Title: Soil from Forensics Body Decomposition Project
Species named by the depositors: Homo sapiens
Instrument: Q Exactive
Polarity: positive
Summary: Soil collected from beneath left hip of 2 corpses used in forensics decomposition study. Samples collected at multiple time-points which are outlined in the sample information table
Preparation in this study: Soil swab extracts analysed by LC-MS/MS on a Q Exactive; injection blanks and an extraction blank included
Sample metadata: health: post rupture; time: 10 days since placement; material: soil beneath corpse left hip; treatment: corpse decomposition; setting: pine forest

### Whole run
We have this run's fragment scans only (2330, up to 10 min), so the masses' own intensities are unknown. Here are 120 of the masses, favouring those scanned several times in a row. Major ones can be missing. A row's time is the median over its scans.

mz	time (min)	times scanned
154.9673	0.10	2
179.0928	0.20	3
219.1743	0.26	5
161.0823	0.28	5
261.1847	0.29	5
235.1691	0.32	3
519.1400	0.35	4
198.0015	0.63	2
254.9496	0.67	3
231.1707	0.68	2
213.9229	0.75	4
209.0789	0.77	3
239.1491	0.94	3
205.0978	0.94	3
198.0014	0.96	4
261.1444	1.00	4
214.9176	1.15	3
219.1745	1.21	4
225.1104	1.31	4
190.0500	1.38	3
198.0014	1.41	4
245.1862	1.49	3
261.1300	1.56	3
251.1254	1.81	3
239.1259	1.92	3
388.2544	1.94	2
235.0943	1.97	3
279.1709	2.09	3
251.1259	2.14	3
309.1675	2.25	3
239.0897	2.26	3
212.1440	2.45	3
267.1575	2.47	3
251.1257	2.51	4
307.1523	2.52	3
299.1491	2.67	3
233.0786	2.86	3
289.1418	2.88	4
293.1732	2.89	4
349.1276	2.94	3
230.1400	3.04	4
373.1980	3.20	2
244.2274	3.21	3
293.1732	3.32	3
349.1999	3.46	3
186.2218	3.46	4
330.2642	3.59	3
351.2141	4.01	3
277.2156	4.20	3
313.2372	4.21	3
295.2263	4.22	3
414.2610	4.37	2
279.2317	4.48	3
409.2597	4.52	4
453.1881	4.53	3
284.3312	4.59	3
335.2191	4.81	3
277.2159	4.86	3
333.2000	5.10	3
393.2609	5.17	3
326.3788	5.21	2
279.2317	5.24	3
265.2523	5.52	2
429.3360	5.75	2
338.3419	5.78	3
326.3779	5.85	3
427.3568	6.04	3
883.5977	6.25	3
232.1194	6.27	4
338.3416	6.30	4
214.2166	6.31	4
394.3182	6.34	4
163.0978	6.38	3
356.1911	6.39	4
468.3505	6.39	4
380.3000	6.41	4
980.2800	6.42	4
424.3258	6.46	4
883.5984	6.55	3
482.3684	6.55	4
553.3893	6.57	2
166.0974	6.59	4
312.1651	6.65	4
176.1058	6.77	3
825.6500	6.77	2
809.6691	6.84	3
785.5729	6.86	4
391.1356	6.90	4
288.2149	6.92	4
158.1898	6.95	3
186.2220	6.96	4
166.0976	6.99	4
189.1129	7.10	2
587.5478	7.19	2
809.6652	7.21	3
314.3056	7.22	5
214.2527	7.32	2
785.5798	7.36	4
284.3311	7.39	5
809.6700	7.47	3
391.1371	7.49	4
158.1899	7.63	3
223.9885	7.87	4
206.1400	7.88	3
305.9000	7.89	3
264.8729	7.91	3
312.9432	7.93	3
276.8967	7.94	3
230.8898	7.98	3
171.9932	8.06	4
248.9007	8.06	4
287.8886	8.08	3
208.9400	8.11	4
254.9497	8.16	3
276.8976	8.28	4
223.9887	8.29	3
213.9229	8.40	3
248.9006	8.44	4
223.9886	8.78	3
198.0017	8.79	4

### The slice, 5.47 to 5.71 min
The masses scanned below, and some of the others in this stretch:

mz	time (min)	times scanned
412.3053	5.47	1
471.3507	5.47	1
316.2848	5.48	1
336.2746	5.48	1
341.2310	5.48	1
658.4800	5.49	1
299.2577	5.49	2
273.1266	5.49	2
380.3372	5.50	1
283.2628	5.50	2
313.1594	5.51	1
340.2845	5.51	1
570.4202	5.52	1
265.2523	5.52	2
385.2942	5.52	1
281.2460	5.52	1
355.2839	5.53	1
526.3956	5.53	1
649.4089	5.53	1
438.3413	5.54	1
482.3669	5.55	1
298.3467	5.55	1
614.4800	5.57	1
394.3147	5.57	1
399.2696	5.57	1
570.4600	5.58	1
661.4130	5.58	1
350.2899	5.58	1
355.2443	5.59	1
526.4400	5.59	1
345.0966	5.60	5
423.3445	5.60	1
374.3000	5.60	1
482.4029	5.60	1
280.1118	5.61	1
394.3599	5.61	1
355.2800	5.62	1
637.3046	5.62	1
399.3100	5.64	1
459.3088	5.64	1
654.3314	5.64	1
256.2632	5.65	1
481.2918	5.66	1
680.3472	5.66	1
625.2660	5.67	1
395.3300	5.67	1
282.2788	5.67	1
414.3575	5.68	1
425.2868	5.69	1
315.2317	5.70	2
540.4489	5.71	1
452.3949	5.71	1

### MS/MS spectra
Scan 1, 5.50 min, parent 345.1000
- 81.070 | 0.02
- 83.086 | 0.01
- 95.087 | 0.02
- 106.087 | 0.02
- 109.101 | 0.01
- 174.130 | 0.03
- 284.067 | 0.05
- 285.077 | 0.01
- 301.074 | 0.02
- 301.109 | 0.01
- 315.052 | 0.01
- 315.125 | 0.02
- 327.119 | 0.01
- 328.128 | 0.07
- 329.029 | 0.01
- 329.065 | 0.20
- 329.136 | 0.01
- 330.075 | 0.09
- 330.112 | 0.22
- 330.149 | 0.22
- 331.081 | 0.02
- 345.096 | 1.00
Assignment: By mass alone: 109.101 C8H13+, 106.087 C4H12NO2+, 81.070 C6H9+. Formula: undetermined. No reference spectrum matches.

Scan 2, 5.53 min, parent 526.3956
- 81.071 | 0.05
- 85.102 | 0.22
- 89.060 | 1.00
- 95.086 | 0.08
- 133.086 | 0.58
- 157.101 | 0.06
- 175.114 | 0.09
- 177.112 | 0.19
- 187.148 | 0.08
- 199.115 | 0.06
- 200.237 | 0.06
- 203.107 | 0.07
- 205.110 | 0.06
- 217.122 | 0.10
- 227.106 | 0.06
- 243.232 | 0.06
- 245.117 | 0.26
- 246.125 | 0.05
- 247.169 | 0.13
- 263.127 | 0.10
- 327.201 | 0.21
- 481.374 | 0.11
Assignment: Likely formula C26H52O9 ([M+NH4]+, ion C26H56NO9+). Estimated probability 0.77. Class: Carboxylic acids and derivatives.
Chance of each structure for C26H52O9 [M+NH4]+:
- CCCCCCCCCCCOCCOCCOCCOCCOCCOCCOCCOC=O (in silico) 14%
- something else 86%
Peak assignments:
- 81.071 C6H9+
- 85.102 C6H13+
- 89.060 C4H9O2+
- 95.086 C7H11+
- 133.086 C6H13O3+
- 157.101 C12H13+
- 177.112 C8H17O4+
- 187.148 C14H19+
- 200.237 C13H30N+
- 203.107 C13H15O2+
- 217.122 C14H17O2+
- 227.106 C15H15O2+
- 243.232 C15H31O2+
- 245.117 C15H17O3+
- 247.169 C16H23O2+
- 263.127 C15H19O4+
- 327.201 C14H31O8+
- 481.374 C25H53O8+ (loss of CH3NO)

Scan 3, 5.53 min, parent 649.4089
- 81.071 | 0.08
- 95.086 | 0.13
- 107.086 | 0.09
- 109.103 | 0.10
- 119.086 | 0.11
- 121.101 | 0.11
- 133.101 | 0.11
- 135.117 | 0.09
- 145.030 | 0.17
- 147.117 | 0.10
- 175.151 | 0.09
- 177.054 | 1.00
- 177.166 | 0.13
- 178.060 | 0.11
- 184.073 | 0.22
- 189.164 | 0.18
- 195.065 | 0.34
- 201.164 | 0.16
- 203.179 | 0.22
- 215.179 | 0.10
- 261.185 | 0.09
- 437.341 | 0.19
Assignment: [M+H]+ of C40H56O7; a weak lead is Eucalyptolic acid, COc1cc(C=CC(=O)OC2C(O)CC3(C)C(CCC4(C)C3CC=C3C5CC(C)(C)CCC5(C(=O)O)CCC34C)C2(C)C)ccc1O or something close to it. Estimated probability 0.52.
Peak assignments:
- 95.086 C7H11+
- 107.086 C8H11+
- 119.086 C9H11+
- 121.101 C9H13+
- 133.101 C10H13+
- 135.117 C10H15+
- 147.117 C11H15+
- 177.054 C10H9O3+
- 189.164 C14H21+
- 195.065 C10H11O4+
- 201.164 C15H21+
- 203.179 C15H23+
- 215.179 C16H23+
- 261.185 C17H25O2+
- 437.341 C30H45O2+

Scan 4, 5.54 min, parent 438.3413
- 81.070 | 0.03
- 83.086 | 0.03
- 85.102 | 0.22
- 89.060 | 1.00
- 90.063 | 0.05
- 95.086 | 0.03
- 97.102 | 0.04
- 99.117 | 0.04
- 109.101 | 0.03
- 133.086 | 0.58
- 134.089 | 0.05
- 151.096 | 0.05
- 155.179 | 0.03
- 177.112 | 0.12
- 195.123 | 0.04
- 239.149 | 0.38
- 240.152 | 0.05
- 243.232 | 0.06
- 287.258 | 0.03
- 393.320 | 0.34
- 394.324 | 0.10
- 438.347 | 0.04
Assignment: Losses from the precursor: CH3NO to 393.320. Ranked ion formulas (unconfirmed): C22H48NO7+ 0.55. The first would be C22H44O7 as [M+NH4]+. If C22H48NO7+: fragment formulas: 393.320 C21H45O6+, 243.232 C15H31O2+, 239.149 C10H23O6+, 177.112 C8H17O4+, 151.096 C6H15O4+, 133.086 C6H13O3+, 89.060 C4H9O2+, 85.102 C6H13+. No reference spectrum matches.

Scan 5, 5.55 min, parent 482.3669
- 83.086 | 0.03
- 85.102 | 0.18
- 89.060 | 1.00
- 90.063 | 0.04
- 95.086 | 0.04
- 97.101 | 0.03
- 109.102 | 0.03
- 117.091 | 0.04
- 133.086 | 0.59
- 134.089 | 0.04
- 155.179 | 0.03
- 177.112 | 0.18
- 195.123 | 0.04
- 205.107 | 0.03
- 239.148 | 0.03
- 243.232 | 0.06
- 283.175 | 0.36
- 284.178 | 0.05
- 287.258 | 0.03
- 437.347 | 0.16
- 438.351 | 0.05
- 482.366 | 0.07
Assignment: Likely formula C24H48O8 ([M+NH4]+, ion C24H52NO8+). Estimated probability 0.85.
Peak assignments:
- 85.102 C6H13+
- 89.060 C4H9O2+
- 133.086 C6H13O3+
- 177.112 C8H17O4+
- 195.123 C8H19O5+
- 243.232 C15H31O2+
- 283.175 C12H27O7+
- 437.347 C23H49O7+ (loss of CH3NO)
- 482.366 C24H52NO8+ precursor

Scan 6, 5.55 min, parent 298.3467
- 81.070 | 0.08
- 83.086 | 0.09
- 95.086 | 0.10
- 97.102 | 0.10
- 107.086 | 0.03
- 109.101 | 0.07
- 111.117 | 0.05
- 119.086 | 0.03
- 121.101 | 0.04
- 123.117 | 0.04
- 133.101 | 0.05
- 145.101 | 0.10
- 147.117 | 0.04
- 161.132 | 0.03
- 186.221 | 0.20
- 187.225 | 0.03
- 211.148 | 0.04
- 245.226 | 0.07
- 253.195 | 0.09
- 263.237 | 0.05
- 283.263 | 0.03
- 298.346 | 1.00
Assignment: Ion formula C20H44N+; adduct and structure open. A better scan would help confirm this.

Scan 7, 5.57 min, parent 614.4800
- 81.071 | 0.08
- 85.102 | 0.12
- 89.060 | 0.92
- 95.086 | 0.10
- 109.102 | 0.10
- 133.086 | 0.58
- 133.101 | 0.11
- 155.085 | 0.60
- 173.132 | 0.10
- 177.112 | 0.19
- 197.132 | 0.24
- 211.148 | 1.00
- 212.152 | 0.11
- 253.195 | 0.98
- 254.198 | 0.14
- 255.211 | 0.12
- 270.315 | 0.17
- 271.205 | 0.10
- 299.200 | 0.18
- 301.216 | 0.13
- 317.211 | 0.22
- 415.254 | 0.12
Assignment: By mass alone: 173.132 C13H17+, 155.085 C12H11+, 133.101 C10H13+, 109.102 C8H13+, 95.086 C7H11+, 89.060 C4H9O2+, 85.102 C6H13+, 81.071 C6H9+. Commonly read as 89.060 (polyethylene glycol unit), though other structures fit. Formula: undetermined. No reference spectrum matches.

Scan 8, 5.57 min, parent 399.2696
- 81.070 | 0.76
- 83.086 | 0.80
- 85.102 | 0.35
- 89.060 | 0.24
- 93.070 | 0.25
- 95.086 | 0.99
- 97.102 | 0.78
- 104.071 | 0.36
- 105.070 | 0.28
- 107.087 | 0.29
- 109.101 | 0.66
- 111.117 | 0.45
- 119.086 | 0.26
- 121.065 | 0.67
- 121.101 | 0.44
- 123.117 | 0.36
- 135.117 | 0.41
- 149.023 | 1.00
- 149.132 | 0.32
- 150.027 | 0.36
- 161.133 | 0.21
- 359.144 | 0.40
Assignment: By mass alone: 161.133 C12H17+, 149.132 C11H17+, 135.117 C10H15+, 123.117 C9H15+, 121.101 C9H13+, 119.086 C9H11+, 111.117 C8H15+, 109.101 C8H13+, 105.070 C8H9+, 104.071 C4H10NO2+, 97.102 C7H13+, 95.086 C7H11+, 93.070 C7H9+, 89.060 C4H9O2+, 85.102 C6H13+, 83.086 C6H11+, 81.070 C6H9+. Commonly read as 89.060 (polyethylene glycol unit), though other structures fit. Formula: undetermined. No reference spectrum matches.

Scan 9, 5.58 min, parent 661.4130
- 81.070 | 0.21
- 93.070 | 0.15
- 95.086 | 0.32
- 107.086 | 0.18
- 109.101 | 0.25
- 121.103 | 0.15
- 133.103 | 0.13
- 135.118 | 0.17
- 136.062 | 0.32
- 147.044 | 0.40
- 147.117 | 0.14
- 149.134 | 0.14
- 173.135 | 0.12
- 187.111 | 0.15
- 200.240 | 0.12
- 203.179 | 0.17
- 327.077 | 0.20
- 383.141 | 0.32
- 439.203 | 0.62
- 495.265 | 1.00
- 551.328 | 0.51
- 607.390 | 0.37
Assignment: By mass alone: 147.117 C11H15+, 109.101 C8H13+, 107.086 C8H11+, 95.086 C7H11+, 93.070 C7H9+, 81.070 C6H9+. Formula: undetermined. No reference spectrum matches.

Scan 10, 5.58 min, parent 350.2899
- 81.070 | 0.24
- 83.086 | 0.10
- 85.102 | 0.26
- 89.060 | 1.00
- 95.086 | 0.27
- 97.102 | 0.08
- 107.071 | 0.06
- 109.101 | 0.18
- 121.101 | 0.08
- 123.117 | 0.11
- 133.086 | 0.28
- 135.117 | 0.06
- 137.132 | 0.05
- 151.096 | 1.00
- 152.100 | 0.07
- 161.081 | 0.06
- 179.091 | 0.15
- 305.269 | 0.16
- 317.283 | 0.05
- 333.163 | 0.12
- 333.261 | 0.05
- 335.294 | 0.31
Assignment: Likely formula C18H36O5 ([M+NH4]+, ion C18H40NO5+). Estimated probability 0.92.
Chance of each structure for C18H36O5 [M+NH4]+:
- CCCCCCCCCCCOCCOCCOCCOC=O (in silico) 15%
- something else 85%
Peak assignments:
- 81.070 C6H9+
- 83.086 C6H11+
- 85.102 C6H13+
- 95.086 C7H11+
- 97.102 C7H13+
- 107.071 C4H11O3+
- 109.101 C8H13+
- 121.101 C9H13+
- 123.117 C9H15+
- 135.117 C10H15+
- 137.132 C10H17+
- 151.096 C6H15O4+
- 161.081 C7H13O4+
- 179.091 C7H15O5+
- 305.269 C17H37O4+ (loss of CH3NO)

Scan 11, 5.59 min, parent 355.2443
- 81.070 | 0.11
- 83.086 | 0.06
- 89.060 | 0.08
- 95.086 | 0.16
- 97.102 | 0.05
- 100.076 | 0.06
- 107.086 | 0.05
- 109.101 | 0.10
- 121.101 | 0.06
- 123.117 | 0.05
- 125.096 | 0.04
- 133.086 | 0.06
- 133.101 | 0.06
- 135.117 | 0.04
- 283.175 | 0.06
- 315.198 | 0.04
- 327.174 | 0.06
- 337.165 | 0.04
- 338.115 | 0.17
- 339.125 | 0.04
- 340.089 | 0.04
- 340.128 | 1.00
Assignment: Comes out with scan 10, and the two masses fit one molecule, C18H36O5, as [M+NH4]+ there and [M+Na]+ here. From this scan alone: By mass alone: 133.101 C10H13+, 123.117 C9H15+, 121.101 C9H13+, 109.101 C8H13+, 107.086 C8H11+, 95.086 C7H11+, 89.060 C4H9O2+, 83.086 C6H11+, 81.070 C6H9+. Formula: undetermined. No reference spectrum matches.

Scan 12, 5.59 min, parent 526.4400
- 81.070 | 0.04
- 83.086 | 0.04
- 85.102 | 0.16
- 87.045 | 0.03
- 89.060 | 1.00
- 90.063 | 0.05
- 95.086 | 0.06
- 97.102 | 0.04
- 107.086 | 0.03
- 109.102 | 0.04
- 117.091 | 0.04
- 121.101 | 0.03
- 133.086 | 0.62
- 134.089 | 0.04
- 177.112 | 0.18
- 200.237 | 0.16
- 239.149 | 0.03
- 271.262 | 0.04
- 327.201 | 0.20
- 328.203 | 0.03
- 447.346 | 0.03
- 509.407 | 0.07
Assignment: By mass alone: 95.086 C7H11+, 89.060 C4H9O2+, 85.102 C6H13+. Commonly read as 89.060 (polyethylene glycol unit), though other structures fit. Formula: undetermined. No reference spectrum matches.

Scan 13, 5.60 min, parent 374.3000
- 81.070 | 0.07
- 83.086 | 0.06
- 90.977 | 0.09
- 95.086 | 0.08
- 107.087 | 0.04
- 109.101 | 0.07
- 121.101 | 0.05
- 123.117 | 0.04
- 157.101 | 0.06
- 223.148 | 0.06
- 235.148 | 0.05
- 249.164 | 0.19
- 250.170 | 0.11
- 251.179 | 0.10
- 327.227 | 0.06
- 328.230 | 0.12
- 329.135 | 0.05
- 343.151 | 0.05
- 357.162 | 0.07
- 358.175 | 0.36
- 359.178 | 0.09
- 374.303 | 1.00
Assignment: Best ion formula, uncertain: C22H41NNaO2+. Another ion of the same compound would help confirm this.

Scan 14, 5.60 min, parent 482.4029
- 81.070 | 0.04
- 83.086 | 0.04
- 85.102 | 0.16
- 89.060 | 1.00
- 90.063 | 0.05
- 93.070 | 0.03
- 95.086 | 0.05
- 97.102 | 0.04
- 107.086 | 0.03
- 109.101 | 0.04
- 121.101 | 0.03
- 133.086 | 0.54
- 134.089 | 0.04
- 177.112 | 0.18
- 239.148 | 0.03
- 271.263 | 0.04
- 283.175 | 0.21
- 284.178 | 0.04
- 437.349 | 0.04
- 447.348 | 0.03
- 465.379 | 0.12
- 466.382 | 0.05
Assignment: Likely formula C25H52O7 ([M+NH4]+, ion C25H56NO7+). Estimated probability 0.82.
Chance of each structure for C25H52O7 [M+NH4]+:
- CCCCCCCCCCCCCOCCOCCOCCOCCOCCOCCO 13%
- CCCCCCCCCCCC(C)OCCOCCOCCOCCOCCOCCO (in silico) 7%
- something else 80%
Peak assignments:
- 83.086 C6H11+
- 85.102 C6H13+
- 95.086 C7H11+
- 97.102 C7H13+
- 283.175 C12H27O7+
- 437.349 C23H49O7+ (loss of C2H7N)
- 465.379 C25H53O7+ (loss of NH3)

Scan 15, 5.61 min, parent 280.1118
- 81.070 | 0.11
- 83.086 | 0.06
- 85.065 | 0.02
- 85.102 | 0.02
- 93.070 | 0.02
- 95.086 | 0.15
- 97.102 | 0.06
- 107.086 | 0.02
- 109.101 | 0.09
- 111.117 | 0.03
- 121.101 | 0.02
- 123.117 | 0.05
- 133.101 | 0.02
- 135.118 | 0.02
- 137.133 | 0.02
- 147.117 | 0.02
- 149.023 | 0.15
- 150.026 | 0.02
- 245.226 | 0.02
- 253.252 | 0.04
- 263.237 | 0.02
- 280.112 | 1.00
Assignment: By mass alone: 147.117 C11H15+, 137.133 C10H17+, 133.101 C10H13+, 123.117 C9H15+, 121.101 C9H13+, 111.117 C8H15+, 109.101 C8H13+, 107.086 C8H11+, 97.102 C7H13+, 95.086 C7H11+, 93.070 C7H9+, 85.102 C6H13+, 85.065 C5H9O+, 83.086 C6H11+, 81.070 C6H9+. Ranked ion formulas (unconfirmed): C13H18N3O2S+ 0.43. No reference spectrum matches.

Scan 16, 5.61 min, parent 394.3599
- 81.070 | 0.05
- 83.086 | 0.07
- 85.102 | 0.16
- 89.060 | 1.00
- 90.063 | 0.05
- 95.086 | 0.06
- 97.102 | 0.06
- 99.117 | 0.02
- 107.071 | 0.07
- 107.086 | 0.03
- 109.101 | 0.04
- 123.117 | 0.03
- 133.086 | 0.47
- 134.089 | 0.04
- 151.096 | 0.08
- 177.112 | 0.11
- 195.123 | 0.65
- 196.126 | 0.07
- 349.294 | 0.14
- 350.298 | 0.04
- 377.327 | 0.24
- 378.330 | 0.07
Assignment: By mass alone: 107.071 C4H11O3+, 97.102 C7H13+, 95.086 C7H11+, 89.060 C4H9O2+, 85.102 C6H13+, 83.086 C6H11+. Commonly read as 89.060 (polyethylene glycol unit), though other structures fit. Formula: undetermined. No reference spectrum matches.

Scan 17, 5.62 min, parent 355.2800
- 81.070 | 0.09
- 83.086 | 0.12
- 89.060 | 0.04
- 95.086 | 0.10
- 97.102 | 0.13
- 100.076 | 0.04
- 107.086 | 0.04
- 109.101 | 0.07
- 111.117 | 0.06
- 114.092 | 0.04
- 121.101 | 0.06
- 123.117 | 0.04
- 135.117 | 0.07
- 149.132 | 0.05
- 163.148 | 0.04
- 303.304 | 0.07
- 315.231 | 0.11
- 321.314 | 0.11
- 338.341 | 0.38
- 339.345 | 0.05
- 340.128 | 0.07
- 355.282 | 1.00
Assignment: By mass alone: 149.132 C11H17+, 135.117 C10H15+, 123.117 C9H15+, 121.101 C9H13+, 111.117 C8H15+, 109.101 C8H13+, 107.086 C8H11+, 97.102 C7H13+, 95.086 C7H11+, 89.060 C4H9O2+, 83.086 C6H11+, 81.070 C6H9+. Formula: undetermined. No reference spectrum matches.

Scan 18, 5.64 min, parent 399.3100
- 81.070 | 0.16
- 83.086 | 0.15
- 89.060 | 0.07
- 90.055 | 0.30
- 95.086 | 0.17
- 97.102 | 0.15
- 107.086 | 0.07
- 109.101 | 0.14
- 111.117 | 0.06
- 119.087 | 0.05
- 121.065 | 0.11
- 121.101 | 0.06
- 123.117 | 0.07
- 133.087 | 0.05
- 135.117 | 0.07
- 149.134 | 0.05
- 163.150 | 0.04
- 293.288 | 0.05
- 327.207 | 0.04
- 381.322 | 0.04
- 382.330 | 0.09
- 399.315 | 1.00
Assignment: By mass alone: 135.117 C10H15+, 133.087 C6H13O3+, 123.117 C9H15+, 121.101 C9H13+, 119.087 C9H11+, 111.117 C8H15+, 109.101 C8H13+, 107.086 C8H11+, 97.102 C7H13+, 95.086 C7H11+, 90.055 C3H8NO2+, 89.060 C4H9O2+, 83.086 C6H11+, 81.070 C6H9+. Commonly read as 133.087 (polyethylene glycol unit), 89.060 (polyethylene glycol unit), though other structures fit. Formula: undetermined. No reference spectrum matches.

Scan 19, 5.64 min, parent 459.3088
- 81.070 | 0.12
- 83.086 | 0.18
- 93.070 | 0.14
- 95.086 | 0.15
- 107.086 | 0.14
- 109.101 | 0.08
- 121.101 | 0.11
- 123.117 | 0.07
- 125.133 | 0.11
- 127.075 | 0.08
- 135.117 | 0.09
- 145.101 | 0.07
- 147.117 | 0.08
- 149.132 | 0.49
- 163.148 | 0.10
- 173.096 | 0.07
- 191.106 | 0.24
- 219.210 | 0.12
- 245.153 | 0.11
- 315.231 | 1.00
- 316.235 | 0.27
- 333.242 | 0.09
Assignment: [M+H]+ of C28H42O5; a weak lead is Chaxine B, CC(C)C(C)C=CC(C)C1CCC2C(=CC(=O)OC3(C)CCC(O)CC3=O)C(=O)CCC21C or something close to it. Estimated probability 0.50. Class: Prenol lipids.
Chance of each structure for C28H42O5 [M+H]+:
- Chaxine B, CC(C)C(C)C=CC(C)C1CCC2C(=CC(=O)OC3(C)CCC(O)CC3=O)C(=O)CCC21C 41%
- CC(C)C(C)C=CC(C)C1CCC2C(=CC(=O)OC3CCC(C)(O)C(=O)C3)C(=O)CCC21C 16%
- something else 43%
Peak assignments:
- 81.070 C6H9+
- 83.086 C6H11+
- 93.070 C7H9+
- 95.086 C7H11+
- 107.086 C8H11+
- 109.101 C8H13+
- 121.101 C9H13+
- 123.117 C9H15+
- 125.133 C9H17+
- 127.075 C7H11O2+
- 135.117 C10H15+
- 145.101 C11H13+
- 147.117 C11H15+
- 149.132 C11H17+
- 163.148 C12H19+
- 173.096 C12H13O+
- 191.106 C12H15O2+
- 219.210 C16H27+
- 245.153 C16H21O2+
- 315.231 C21H31O2+
- 333.242 C21H33O3+

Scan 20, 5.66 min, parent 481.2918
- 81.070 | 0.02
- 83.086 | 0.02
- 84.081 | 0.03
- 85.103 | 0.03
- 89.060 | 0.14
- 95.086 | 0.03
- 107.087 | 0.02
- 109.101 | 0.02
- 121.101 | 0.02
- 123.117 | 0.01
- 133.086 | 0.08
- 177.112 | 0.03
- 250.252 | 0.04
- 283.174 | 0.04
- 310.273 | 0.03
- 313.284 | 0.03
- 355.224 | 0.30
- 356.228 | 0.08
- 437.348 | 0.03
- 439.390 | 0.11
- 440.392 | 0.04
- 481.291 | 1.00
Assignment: Elutes with scan 19, and the two masses fit one molecule, C28H42O5, as [M+H]+ there and [M+Na]+ here. So this ion is probably C28H42NaO5+.
Peak assignments:
- 81.070 C6H9+
- 83.086 C6H11+
- 95.086 C7H11+
- 109.101 C8H13+
- 121.101 C9H13+
- 123.117 C9H15+
- 355.224 C21H32NaO3+
- 481.291 C28H42NaO5+ precursor

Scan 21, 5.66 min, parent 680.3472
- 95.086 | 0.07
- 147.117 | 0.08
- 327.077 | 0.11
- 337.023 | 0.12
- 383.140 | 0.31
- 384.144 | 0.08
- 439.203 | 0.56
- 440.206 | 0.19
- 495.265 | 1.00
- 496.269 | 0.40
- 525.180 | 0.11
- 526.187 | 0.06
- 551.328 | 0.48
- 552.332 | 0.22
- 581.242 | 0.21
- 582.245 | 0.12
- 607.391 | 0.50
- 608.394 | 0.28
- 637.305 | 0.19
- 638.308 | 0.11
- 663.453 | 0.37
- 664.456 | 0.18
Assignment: By mass alone: 147.117 C11H15+, 95.086 C7H11+. Formula: undetermined. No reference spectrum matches.

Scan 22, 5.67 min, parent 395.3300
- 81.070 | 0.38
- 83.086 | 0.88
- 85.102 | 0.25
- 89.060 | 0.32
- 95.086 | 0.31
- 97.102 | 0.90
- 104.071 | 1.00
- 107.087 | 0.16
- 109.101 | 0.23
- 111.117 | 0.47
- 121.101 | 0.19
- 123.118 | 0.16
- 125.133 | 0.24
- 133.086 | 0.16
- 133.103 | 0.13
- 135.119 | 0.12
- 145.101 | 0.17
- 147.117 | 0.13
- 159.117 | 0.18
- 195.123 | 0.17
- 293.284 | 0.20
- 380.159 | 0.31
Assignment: By mass alone: 159.117 C12H15+, 147.117 C11H15+, 145.101 C11H13+, 125.133 C9H17+, 121.101 C9H13+, 111.117 C8H15+, 109.101 C8H13+, 104.071 C4H10NO2+, 97.102 C7H13+, 95.086 C7H11+, 89.060 C4H9O2+, 85.102 C6H13+, 83.086 C6H11+, 81.070 C6H9+. Commonly read as 89.060 (polyethylene glycol unit), though other structures fit. Formula: undetermined. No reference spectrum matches.

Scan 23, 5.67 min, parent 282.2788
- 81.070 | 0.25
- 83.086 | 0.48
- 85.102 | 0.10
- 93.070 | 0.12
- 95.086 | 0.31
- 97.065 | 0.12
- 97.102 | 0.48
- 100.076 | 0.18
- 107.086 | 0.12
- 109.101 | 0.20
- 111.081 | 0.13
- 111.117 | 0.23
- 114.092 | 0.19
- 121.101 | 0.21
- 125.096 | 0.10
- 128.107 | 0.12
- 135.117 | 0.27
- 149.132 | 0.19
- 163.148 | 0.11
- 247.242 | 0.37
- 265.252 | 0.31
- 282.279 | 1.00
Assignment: Ion formula C18H36NO+; adduct and structure open. May be an in-source fragment. Estimated probability 1.00.
Peak assignments:
- 81.070 C6H9+
- 83.086 C6H11+
- 85.102 C6H13+
- 93.070 C7H9+
- 95.086 C7H11+
- 97.065 C6H9O+
- 97.102 C7H13+
- 100.076 C5H10NO+
- 107.086 C8H11+
- 109.101 C8H13+
- 111.081 C7H11O+
- 111.117 C8H15+
- 114.092 C6H12NO+
- 121.101 C9H13+
- 125.096 C8H13O+
- 128.107 C7H14NO+
- 135.117 C10H15+
- 149.132 C11H17+
- 247.242 C18H31+ (loss of H2O + NH3)
- 265.252 C18H33O+ (loss of NH3)
- 282.279 C18H36NO+ precursor

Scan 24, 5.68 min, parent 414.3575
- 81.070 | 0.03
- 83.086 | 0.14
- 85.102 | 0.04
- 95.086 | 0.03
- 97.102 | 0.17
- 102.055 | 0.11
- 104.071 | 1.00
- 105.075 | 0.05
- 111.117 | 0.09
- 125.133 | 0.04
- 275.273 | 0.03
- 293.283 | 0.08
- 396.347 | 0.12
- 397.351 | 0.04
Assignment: Ion formula C24H48NO4+; adduct and structure open. Estimated probability 1.00. Class: Carboxylic acids and derivatives.
Peak assignments:
- 83.086 C6H11+
- 97.102 C7H13+
- 102.055 C4H8NO2+
- 104.071 C4H10NO2+
- 111.117 C8H15+
- 293.283 C20H37O+
- 396.347 C24H46NO3+ (loss of H2O)

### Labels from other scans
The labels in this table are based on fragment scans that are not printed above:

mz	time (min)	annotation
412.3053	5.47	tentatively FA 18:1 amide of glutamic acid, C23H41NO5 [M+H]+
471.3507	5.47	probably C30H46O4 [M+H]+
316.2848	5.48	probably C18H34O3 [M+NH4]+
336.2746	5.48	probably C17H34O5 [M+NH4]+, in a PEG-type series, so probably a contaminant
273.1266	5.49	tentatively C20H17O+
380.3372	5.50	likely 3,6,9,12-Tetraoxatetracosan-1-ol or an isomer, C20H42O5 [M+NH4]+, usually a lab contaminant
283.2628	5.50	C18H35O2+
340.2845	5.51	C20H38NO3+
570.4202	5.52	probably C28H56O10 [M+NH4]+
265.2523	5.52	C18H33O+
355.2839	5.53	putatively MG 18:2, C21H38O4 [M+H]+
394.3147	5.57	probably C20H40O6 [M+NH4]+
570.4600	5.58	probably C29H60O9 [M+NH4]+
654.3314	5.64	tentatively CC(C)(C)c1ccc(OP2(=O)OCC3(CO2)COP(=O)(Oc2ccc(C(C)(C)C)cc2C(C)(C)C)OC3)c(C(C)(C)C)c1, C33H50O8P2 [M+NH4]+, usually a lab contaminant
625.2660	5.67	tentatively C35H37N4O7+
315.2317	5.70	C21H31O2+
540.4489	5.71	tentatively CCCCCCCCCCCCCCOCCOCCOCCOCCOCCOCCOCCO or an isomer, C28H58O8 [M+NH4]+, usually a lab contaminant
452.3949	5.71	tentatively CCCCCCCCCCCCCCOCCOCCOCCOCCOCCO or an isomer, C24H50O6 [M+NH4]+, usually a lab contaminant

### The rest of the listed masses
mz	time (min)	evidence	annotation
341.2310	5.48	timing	probably [M+Na]+ of the molecule that gives 336.2746 (C17H34O5), in a PEG-type series, so probably a contaminant
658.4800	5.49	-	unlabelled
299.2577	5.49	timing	probably [M+H]+ of the molecule that gives 316.2848 (C18H34O3)
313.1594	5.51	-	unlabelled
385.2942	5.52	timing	probably [M+Na]+ of the molecule that gives 380.3372 (likely 3,6,9,12-Tetraoxatetracosan-1-ol or an isomer), usually a lab contaminant
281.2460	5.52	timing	probably [M+H-H2O]+ of the molecule that gives 316.2848 (C18H34O3)
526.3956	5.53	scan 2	probably C26H52O9 [M+NH4]+
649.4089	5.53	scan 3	tentatively Eucalyptolic acid or an isomer, C40H56O7 [M+H]+
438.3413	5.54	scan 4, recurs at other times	unlabelled (perhaps background, or a peak's tail)
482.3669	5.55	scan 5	probably C24H48O8 [M+NH4]+
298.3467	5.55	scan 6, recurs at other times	probably C20H44N+ (perhaps background, or a peak's tail)
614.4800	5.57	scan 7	unlabelled
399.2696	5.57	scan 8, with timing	probably [M+Na]+ of the molecule that gives 394.3147 (C20H40O6)
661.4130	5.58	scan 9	unlabelled
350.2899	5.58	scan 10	probably C18H36O5 [M+NH4]+
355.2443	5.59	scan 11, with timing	probably [M+Na]+ of the molecule that gives 350.2899 (C18H36O5)
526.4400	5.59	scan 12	unlabelled
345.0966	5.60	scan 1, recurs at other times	unlabelled (perhaps background, or a peak's tail)
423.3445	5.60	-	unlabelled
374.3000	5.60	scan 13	tentatively C22H41NNaO2+
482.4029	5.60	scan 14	probably C25H52O7 [M+NH4]+
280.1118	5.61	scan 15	unlabelled
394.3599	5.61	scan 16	unlabelled
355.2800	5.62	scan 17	unlabelled
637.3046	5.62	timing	probably [M+H]+ of the molecule that gives 654.3314 (C33H50O8P2), usually a lab contaminant
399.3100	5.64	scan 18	unlabelled
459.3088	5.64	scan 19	tentatively Chaxine B or an isomer, C28H42O5 [M+H]+
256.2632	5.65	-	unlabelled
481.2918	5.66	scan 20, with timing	probably [M+Na]+ of the molecule that gives 459.3088 (tentatively Chaxine B or an isomer)
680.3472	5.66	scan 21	unlabelled
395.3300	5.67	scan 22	unlabelled
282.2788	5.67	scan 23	C18H36NO+
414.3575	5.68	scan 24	C24H48NO4+
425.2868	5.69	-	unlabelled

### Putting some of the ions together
- At 5.48 min, 3 masses probably come from one molecule, C18H34O3: 316.2848 [M+NH4]+, 299.2577 [M+H]+ and 281.2460 [M+H-H2O]+.
- At 5.48 min, 2 masses probably come from one molecule, C17H34O5, in a PEG-type series, so probably a contaminant: 336.2746 [M+NH4]+ and 341.2310 [M+Na]+.
- At 5.50 min, 2 masses probably come from one molecule, likely 3,6,9,12-Tetraoxatetracosan-1-ol or an isomer (C20H42O5), usually a lab contaminant: 380.3372 [M+NH4]+ and 385.2942 [M+Na]+.
- At 5.57 min, 2 masses probably come from one molecule, C20H40O6: 394.3147 [M+NH4]+ and 399.2696 [M+Na]+.
- At 5.58 min, 2 masses probably come from one molecule, C18H36O5: 350.2899 [M+NH4]+ and 355.2443 [M+Na]+.
- At 5.64 min, 2 masses probably come from one molecule, tentatively Chaxine B or an isomer (C28H42O5): 459.3088 [M+H]+ and 481.2918 [M+Na]+.
- At 5.64 min, 2 masses probably come from one molecule, tentatively CC(C)(C)c1ccc(OP2(=O)OCC3(CO2)COP(=O)(Oc2ccc(C(C)(C)C)cc2C(C)(C)C)OC3)c(C(C)(C)C)c1 (C33H50O8P2), usually a lab contaminant: 654.3314 [M+NH4]+ and 637.3046 [M+H]+.